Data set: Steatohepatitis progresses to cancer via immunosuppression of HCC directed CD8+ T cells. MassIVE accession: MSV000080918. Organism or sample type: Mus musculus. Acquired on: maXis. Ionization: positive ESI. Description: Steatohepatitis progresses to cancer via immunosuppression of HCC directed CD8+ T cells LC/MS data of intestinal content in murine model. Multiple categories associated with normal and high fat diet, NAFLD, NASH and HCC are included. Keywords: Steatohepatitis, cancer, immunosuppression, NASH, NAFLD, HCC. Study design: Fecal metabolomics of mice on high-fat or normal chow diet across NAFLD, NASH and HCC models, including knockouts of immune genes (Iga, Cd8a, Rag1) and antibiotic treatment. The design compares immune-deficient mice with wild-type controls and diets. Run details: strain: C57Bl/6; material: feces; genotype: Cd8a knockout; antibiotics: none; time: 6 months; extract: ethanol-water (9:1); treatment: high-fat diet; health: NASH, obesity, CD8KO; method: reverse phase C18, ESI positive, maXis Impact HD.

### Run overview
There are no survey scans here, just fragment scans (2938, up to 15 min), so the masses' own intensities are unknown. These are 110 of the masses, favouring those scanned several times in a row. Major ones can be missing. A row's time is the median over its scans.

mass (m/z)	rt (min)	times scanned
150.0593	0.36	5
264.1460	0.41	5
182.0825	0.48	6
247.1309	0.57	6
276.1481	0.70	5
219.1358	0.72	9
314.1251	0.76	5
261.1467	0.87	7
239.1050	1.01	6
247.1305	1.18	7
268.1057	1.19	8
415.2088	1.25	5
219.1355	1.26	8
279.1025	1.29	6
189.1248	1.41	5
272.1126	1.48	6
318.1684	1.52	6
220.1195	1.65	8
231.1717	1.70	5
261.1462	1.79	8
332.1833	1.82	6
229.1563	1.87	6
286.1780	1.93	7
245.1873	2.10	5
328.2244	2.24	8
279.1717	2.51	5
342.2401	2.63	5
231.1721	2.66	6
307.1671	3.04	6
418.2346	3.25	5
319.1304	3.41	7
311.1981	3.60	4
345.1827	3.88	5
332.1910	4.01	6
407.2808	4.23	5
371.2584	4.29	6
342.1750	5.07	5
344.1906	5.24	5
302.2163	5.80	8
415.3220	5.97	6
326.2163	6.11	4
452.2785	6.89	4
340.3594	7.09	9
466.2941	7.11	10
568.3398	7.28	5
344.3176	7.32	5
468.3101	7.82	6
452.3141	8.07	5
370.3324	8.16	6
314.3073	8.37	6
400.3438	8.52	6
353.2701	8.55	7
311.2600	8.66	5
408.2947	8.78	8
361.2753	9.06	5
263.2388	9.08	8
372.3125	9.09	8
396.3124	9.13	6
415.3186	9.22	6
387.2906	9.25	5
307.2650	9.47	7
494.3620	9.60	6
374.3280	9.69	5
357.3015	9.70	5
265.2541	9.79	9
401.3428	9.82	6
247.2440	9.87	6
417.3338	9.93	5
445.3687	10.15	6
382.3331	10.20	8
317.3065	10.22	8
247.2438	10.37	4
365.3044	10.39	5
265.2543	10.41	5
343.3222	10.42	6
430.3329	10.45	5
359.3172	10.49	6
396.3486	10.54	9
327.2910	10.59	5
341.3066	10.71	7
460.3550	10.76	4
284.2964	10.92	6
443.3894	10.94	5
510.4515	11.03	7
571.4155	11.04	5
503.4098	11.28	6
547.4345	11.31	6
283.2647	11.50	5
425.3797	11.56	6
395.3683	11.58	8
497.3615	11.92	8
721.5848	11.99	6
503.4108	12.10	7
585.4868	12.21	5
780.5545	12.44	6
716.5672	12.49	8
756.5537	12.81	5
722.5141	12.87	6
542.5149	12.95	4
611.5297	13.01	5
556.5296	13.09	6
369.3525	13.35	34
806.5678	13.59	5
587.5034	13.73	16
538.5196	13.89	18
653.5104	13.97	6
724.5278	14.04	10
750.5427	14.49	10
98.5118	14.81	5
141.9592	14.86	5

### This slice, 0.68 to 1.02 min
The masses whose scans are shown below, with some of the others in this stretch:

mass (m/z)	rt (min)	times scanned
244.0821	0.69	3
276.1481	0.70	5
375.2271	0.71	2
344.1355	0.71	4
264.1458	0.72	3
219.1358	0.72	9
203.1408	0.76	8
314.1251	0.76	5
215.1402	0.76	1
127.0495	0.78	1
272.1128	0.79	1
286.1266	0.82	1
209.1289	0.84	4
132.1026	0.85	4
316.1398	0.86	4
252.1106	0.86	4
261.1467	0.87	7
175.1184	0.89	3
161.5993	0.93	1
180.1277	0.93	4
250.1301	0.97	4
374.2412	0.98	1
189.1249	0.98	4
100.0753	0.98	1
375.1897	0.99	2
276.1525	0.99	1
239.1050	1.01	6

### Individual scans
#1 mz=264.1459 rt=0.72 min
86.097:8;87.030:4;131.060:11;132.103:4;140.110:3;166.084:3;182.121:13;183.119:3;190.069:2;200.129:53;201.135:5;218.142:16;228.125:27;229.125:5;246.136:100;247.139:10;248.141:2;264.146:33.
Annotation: Likely formula C11H21NO6 ([M+H]+, ion C11H22NO6+). Class: Carboxylic acids and derivatives.
Structure candidates for C11H21NO6 [M+H]+, most likely first: 0.19 CC(C)CC(NCC(=O)C(O)C(O)CO)C(=O)O | 0.11 CC(C)CC(NCC1(O)OCC(O)C1O)C(=O)O (in silico) | 0.04 CCC(C)C(NCC(=O)C(O)C(O)CO)C(=O)O | 0.66 something else
Peak formulas, by exact mass: 264.146 = C11H22NO6+ (precursor) | 246.136 = C11H20NO5+ (H2O lost) | 228.125 = C11H18NO4+ (2 H2O lost) | 200.129 = C10H18NO3+ (CH2O2 + H2O lost) | 132.103 = C6H14NO2+ (C5H8O4 lost) | 86.097 = C5H12N+ (C6H10O6 lost)

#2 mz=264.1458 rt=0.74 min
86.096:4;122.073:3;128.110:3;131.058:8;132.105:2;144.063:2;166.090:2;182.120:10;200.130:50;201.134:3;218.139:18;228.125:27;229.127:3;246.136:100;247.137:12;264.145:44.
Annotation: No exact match. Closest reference: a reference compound, CC(C)CC(NC(C=O)C(O)C(O)C(O)CO)C(=O)O ([M+H]+ 294.1547), shifted by -30.0106 (-CH2O). So [M+H]+ of C11H21NO6. The formula is firmer than the structure.
Peak formulas, by exact mass: 264.145 = C11H22NO6+ (precursor) | 246.136 = C11H20NO5+ (H2O lost) | 228.125 = C11H18NO4+ (2 H2O lost) | 218.139 = C10H20NO4+ (CH2O2 lost) | 200.130 = C10H18NO3+ (CH2O2 + H2O lost) | 86.096 = C5H12N+ (C6H10O6 lost)

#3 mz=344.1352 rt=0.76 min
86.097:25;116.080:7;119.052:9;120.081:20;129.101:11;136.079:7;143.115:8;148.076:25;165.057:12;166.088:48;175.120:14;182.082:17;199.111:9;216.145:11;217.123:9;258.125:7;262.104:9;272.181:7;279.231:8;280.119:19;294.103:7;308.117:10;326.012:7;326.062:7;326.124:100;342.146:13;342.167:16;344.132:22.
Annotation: Best ion formula, uncertain: C15H22NO8+.
Peak formulas, by exact mass: 344.132 = C15H22NO8+ (precursor) | 326.124 = C15H20NO7+ (H2O lost) | 280.119 = C14H18NO5+ (CH2O2 + H2O lost) | 217.123 = C14H17O2+ (CH5NO6 lost) | 199.111 = C14H15O+ | 182.082 = C9H12NO3+ (C6H10O5 lost) | 166.088 = C9H12NO2+ (C6H10O6 lost) | 165.057 = C12H7N+• | 148.076 = C9H10NO+ (C6H12O7 lost) | 120.081 = C8H10N+ | 86.097 = C5H12N+

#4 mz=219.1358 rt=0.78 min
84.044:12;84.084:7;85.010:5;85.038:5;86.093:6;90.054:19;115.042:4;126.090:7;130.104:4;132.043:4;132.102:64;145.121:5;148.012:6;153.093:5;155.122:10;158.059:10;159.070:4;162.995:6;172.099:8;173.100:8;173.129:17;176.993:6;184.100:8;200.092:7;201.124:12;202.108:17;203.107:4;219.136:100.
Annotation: [M+H]+ of C9H18N2O4; a weak lead is Serylleucine, CC(C)CC(NC(=O)C(N)CO)C(=O)O or something close to it. Class: Carboxylic acids and derivatives.
Structure candidates for C9H18N2O4 [M+H]+, most likely first: 0.43 Serylleucine, CC(C)CC(NC(=O)C(N)CO)C(=O)O | 0.04 Ser-Ile, CCC(C)C(NC(=O)C(N)CO)C(=O)O | 0.03 CC(C)CC(NC(=O)C(O)CN)C(=O)O | 0.50 something else
Peak formulas, by exact mass: 219.136 = C9H19N2O4+ (precursor) | 202.108 = C9H16NO4+ (NH3 lost) | 201.124 = C9H17N2O3+ (H2O lost) | 173.129 = C8H17N2O2+ (CH2O2 lost) | 132.102 = C6H14NO2+ (C3H5NO2 lost) | 90.054 = C3H8NO2+ (C6H11NO2 lost) | 84.044 = C4H6NO+ (C5H13NO3 lost)

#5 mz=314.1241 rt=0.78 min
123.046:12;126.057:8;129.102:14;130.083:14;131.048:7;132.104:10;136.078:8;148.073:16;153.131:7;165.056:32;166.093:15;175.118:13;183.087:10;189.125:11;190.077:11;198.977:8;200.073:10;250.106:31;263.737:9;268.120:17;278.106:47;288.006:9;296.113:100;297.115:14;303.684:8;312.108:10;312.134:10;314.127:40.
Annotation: Best ion formula, uncertain: C14H20NO7+.
Peak formulas, by exact mass: 314.127 = C14H20NO7+ (precursor) | 296.113 = C14H18NO6+ (H2O lost) | 268.120 = C13H18NO5+ (CH2O2 lost) | 250.106 = C13H16NO4+ (CH2O2 + H2O lost) | 183.087 = C6H15O6+ (C8H5NO lost) | 165.056 = C9H9O3+ (C5H11NO4 lost)

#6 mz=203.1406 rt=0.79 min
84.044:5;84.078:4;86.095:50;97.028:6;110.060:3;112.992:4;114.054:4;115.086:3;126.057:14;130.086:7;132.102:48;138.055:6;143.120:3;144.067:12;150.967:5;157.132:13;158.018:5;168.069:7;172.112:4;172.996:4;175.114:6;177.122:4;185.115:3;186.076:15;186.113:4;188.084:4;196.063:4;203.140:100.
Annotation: Likely formula C9H18N2O3 ([M+H]+, ion C9H19N2O3+).

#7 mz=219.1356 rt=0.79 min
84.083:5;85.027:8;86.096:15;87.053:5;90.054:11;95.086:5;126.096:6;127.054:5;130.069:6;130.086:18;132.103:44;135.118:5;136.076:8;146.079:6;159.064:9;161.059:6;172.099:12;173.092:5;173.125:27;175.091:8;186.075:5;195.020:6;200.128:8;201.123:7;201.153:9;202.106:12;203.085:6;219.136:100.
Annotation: [M+H]+ of C9H18N2O4; a weak lead is Serylleucine, CC(C)CC(NC(=O)C(N)CO)C(=O)O or something close to it.

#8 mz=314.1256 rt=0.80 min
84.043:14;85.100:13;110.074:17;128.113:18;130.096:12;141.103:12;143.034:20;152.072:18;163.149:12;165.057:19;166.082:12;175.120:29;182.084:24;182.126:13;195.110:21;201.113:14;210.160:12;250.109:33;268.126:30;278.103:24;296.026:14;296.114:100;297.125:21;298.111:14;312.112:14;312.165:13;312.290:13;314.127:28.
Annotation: Best ion formula, uncertain: C14H20NO7+. This scan alone may not settle the call.

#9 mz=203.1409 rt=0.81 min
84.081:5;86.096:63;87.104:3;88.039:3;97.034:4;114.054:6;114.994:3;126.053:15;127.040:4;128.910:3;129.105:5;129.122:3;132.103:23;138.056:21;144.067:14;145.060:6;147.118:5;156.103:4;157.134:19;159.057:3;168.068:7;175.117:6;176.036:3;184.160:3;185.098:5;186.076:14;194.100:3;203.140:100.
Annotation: Likely formula C9H18N2O3 ([M+H]+, ion C9H19N2O3+). Class: Carboxylic acids and derivatives.
Structure candidates for C9H18N2O3 [M+H]+, most likely first: 0.06 Ala-Ile, CCC(C)C(NC(=O)C(C)N)C(=O)O | 0.05 H-Beta-Ala-Leu-OH, CC(C)CC(NC(=O)CCN)C(=O)O | 0.04 2-(3-aminopropanoylamino)-3-methylpentanoic acid, CCC(C)C(NC(=O)CCN)C(=O)O | 0.04 Ala-Leu, CC(C)CC(NC(=O)C(C)N)C(=O)O | 0.81 something else
Peak formulas, by exact mass: 203.140 = C9H19N2O3+ (precursor) | 157.134 = C8H17N2O+ (CH2O2 lost) | 156.103 = C8H14NO2+ (CH5NO lost) | 145.060 = C5H9N2O3+ (C4H10 lost) | 132.103 = C6H14NO2+ (C3H5NO lost) | 114.054 = C5H8NO2+ (C4H11NO lost) | 88.039 = C3H6NO2+ (C6H13NO lost) | 86.096 = C5H12N+ (C4H7NO3 lost) | 84.081 = C5H10N+ (C4H9NO3 lost)

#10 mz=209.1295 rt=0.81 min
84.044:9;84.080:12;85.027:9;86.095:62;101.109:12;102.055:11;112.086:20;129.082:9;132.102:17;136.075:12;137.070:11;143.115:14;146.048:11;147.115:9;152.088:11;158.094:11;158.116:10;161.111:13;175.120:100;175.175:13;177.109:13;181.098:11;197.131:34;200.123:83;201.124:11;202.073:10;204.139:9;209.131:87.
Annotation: Neutral losses: C2H4 to 181.098. Low-mass fragments fit 102.055 C4H8NO2+, 84.080 C5H10N+.

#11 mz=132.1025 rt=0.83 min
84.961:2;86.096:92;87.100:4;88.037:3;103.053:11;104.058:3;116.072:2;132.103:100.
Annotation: [M+H]+ of C6H13NO2; a weak lead is Leucine, CC(C)CC(N)C(=O)O or something close to it. Class: Carboxylic acids and derivatives.
Structure candidates for C6H13NO2 [M+H]+, most likely first: 0.30 Leucine, CC(C)CC(N)C(=O)O | 0.05 Isoleucine, CCC(C)C(N)C(=O)O | 0.65 something else
Peak formulas, by exact mass: 132.103 = C6H14NO2+ (precursor) | 86.096 = C5H12N+ (CH2O2 lost)

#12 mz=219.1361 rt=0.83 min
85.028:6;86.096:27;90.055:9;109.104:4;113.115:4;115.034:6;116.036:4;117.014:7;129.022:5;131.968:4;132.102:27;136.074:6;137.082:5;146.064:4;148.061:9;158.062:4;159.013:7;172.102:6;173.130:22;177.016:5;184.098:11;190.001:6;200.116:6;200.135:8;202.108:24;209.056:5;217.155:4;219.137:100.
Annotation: Neutral losses: NH3 to 202.108, H2O + NH3 to 184.098, CH2O2 to 173.130. Tentative formulas, best first: C9H19N2O4+, score 0.73. The first would be C9H18N2O4 as [M+H]+. Assuming C9H19N2O4+: assigned product ions: 202.108 C9H16NO4+, 184.098 C9H14NO3+, 173.130 C8H17N2O2+, 148.061 C5H10NO4+, 137.082 C5H13O4+, 132.102 C6H14NO2+, 90.055 C3H8NO2+, 86.096 C5H12N+, 85.028 C4H5O2+.

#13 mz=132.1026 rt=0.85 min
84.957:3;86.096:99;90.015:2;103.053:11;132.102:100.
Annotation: [M+H]+ of C6H13NO2; a weak lead is Leucine, CC(C)CC(N)C(=O)O or something close to it. Class: Carboxylic acids and derivatives.
Structure candidates for C6H13NO2 [M+H]+, most likely first: 0.30 Leucine, CC(C)CC(N)C(=O)O | 0.05 Isoleucine, CCC(C)C(N)C(=O)O | 0.65 something else
Peak formulas, by exact mass: 132.102 = C6H14NO2+ (precursor) | 86.096 = C5H12N+ (CH2O2 lost)

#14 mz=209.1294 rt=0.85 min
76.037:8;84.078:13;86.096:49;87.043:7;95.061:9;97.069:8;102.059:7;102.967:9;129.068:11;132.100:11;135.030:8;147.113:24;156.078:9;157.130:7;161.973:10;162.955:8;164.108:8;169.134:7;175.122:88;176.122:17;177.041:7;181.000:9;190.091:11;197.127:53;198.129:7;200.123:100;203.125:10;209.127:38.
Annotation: Best ion formula, uncertain: C11H17N2O2+. The call may need more than this one scan.

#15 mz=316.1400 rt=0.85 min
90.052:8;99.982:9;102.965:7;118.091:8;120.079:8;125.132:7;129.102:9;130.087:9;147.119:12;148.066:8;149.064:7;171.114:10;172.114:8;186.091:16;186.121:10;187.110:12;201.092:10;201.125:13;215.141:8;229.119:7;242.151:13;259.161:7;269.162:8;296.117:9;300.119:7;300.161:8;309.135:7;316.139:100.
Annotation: Best ion formula, uncertain: C12H23NNaO7+. This ion alone may not settle the call.

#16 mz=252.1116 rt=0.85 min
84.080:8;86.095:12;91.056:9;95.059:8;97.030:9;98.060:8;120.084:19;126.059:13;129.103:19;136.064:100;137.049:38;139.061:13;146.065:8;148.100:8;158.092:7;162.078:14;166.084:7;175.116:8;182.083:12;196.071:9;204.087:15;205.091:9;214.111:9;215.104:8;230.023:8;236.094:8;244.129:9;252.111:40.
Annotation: Likely formula C10H13N5O3 ([M+H]+, ion C10H14N5O3+). This scan alone may not settle the call.
Structure candidates for C10H13N5O3 [M+H]+, most likely first: 0.10 cordycepin, Nc1ncnc2c1ncn2C1OC(CO)CC1O | 0.05 Oxetanocin A, Nc1ncnc2c1ncn2C1OC(CO)C1CO | 0.05 5'-deoxyadenosine, CC1OC(n2cnc3c(N)ncnc32)C(O)C1O | 0.04 Deoxyadenosine, Nc1ncnc2c1ncn2C1CC(O)C(CO)O1 | 0.76 something else
Peak formulas, by exact mass: 252.111 = C10H14N5O3+ (precursor) | 204.087 = C9H10N5O+ (CH4O2 lost) | 196.071 = C8H10N3O3+ (C2H4N2 lost) | 162.078 = C7H8N5+ (C3H6O3 lost) | 158.092 = C6H12N3O2+ (C4H2N2O lost) | 139.061 = C5H7N4O+ (C5H7NO2 lost) | 136.064 = C7H8N2O+• | 98.060 = C5H8NO+ (C5H6N4O2 lost) | 84.080 = C5H10N+ (C5H4N4O3 lost)

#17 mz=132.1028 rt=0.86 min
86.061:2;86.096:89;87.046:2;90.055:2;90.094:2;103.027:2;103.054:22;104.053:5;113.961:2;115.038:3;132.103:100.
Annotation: [M+H]+ of C6H13NO2; a weak lead is Leucine, CC(C)CC(N)C(=O)O or something close to it. Class: Carboxylic acids and derivatives.
Structure candidates for C6H13NO2 [M+H]+, most likely first: 0.30 Leucine, CC(C)CC(N)C(=O)O | 0.05 Isoleucine, CCC(C)C(N)C(=O)O | 0.65 something else
Peak formulas, by exact mass: 132.103 = C6H14NO2+ (precursor) | 86.096 = C5H12N+ (CH2O2 lost)

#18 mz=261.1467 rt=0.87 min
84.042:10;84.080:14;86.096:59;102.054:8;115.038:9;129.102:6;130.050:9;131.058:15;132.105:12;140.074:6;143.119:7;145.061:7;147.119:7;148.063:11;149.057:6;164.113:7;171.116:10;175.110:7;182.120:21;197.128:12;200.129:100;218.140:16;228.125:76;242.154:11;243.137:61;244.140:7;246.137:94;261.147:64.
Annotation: Neutral losses: H2O to 243.137, HNCO to 218.140. Low-mass fragments fit 143.119 C7H15N2O+, 86.096 C5H12N+. Commonly read as 86.096 (leucine or isoleucine immonium), though other structures fit.

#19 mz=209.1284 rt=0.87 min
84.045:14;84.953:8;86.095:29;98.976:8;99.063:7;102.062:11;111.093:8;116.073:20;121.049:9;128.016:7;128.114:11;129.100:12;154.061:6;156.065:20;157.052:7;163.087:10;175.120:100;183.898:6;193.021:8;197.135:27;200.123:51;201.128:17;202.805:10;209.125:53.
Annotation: Low-mass fragments fit 86.095 C5H12N+, 84.045 C4H6NO+. Commonly read as 86.095 (leucine or isoleucine immonium), though other structures fit.

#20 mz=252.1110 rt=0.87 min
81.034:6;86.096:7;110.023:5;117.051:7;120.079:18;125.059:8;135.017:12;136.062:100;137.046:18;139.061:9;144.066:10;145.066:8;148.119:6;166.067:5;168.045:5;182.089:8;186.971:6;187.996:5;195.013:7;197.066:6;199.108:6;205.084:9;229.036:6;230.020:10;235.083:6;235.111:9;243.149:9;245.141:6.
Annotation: Likely formula C10H13N5O3 ([M+H]+, ion C10H14N5O3+).
Structure candidates for C10H13N5O3 [M+H]+, most likely first: 0.22 cordycepin, Nc1ncnc2c1ncn2C1OC(CO)CC1O | 0.03 Oxetanocin A, Nc1ncnc2c1ncn2C1OC(CO)C1CO | 0.75 something else
Peak formulas, by exact mass: 235.083 = C10H11N4O3+ (NH3 lost) | 144.066 = C6H10NO3+ (C4H4N4 lost) | 139.061 = C5H7N4O+ (C5H7NO2 lost) | 137.046 = C5H5N4O+ (C5H9NO2 lost) | 136.062 = C5H6N5+ (C5H8O3 lost) | 125.059 = C7H9O2+ (C3H5N5O lost) | 81.034 = C5H5O+ (C5H9N5O2 lost)

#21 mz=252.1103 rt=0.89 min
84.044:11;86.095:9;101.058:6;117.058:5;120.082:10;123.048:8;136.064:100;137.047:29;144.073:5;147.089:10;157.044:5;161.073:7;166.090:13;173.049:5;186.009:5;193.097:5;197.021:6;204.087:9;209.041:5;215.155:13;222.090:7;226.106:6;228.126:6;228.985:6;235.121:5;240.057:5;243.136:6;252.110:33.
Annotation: Likely formula C10H13N5O3 ([M+H]+, ion C10H14N5O3+).
Structure candidates for C10H13N5O3 [M+H]+, most likely first: 0.11 cordycepin, Nc1ncnc2c1ncn2C1OC(CO)CC1O | 0.04 Deoxyadenosine, Nc1ncnc2c1ncn2C1CC(O)C(CO)O1 | 0.03 Oxetanocin A, Nc1ncnc2c1ncn2C1OC(CO)C1CO | 0.82 something else
Peak formulas, by exact mass: 252.110 = C10H14N5O3+ (precursor) | 147.089 = C4H11N4O2+ (C6H3NO lost) | 137.047 = C7H7NO2+• | 136.064 = C7H8N2O+• | 120.082 = C8H10N+ (C2H4N4O3 lost)

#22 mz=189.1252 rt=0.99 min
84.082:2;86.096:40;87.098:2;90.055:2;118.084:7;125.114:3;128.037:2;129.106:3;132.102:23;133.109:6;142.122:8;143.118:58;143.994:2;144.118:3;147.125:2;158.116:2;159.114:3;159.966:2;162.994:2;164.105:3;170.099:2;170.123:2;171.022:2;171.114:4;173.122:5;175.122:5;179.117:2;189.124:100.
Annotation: Ion formula C8H17N2O3+; adduct and structure open. Class: Carboxylic acids and derivatives.
Peak formulas, by exact mass: 189.124 = C8H17N2O3+ (precursor) | 171.114 = C8H15N2O2+ (H2O lost) | 159.114 = C7H15N2O2+ (CH2O lost) | 143.118 = C7H15N2O+ (CH2O2 lost) | 132.102 = C6H14NO2+ (C2H3NO lost) | 86.096 = C5H12N+ (C3H5NO3 lost)

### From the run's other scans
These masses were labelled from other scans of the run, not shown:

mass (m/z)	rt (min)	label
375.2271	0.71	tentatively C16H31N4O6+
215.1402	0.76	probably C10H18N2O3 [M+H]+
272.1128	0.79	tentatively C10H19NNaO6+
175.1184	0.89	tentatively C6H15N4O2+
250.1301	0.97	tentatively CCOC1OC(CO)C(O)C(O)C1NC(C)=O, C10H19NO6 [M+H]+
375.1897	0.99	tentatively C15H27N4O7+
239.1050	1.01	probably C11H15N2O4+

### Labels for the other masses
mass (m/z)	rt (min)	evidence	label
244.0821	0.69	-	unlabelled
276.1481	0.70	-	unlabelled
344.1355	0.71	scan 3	tentatively C15H22NO8+
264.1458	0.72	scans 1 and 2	probably C11H21NO6 [M+H]+
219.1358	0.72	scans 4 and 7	tentatively Serylleucine or an isomer, C9H18N2O4 [M+H]+
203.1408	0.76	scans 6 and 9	probably C9H18N2O3 [M+H]+
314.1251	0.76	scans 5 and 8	tentatively C14H20NO7+
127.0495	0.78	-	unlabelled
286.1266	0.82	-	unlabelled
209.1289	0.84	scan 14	tentatively C11H17N2O2+
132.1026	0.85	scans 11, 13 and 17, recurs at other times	tentatively Leucine or an isomer, C6H13NO2 [M+H]+ (perhaps background, or a peak's tail)
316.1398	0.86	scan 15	tentatively C12H23NNaO7+
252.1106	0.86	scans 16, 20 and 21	probably C10H13N5O3 [M+H]+
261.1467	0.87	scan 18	unlabelled
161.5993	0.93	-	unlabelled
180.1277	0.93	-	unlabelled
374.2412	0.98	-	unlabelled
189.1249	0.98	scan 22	C8H17N2O3+
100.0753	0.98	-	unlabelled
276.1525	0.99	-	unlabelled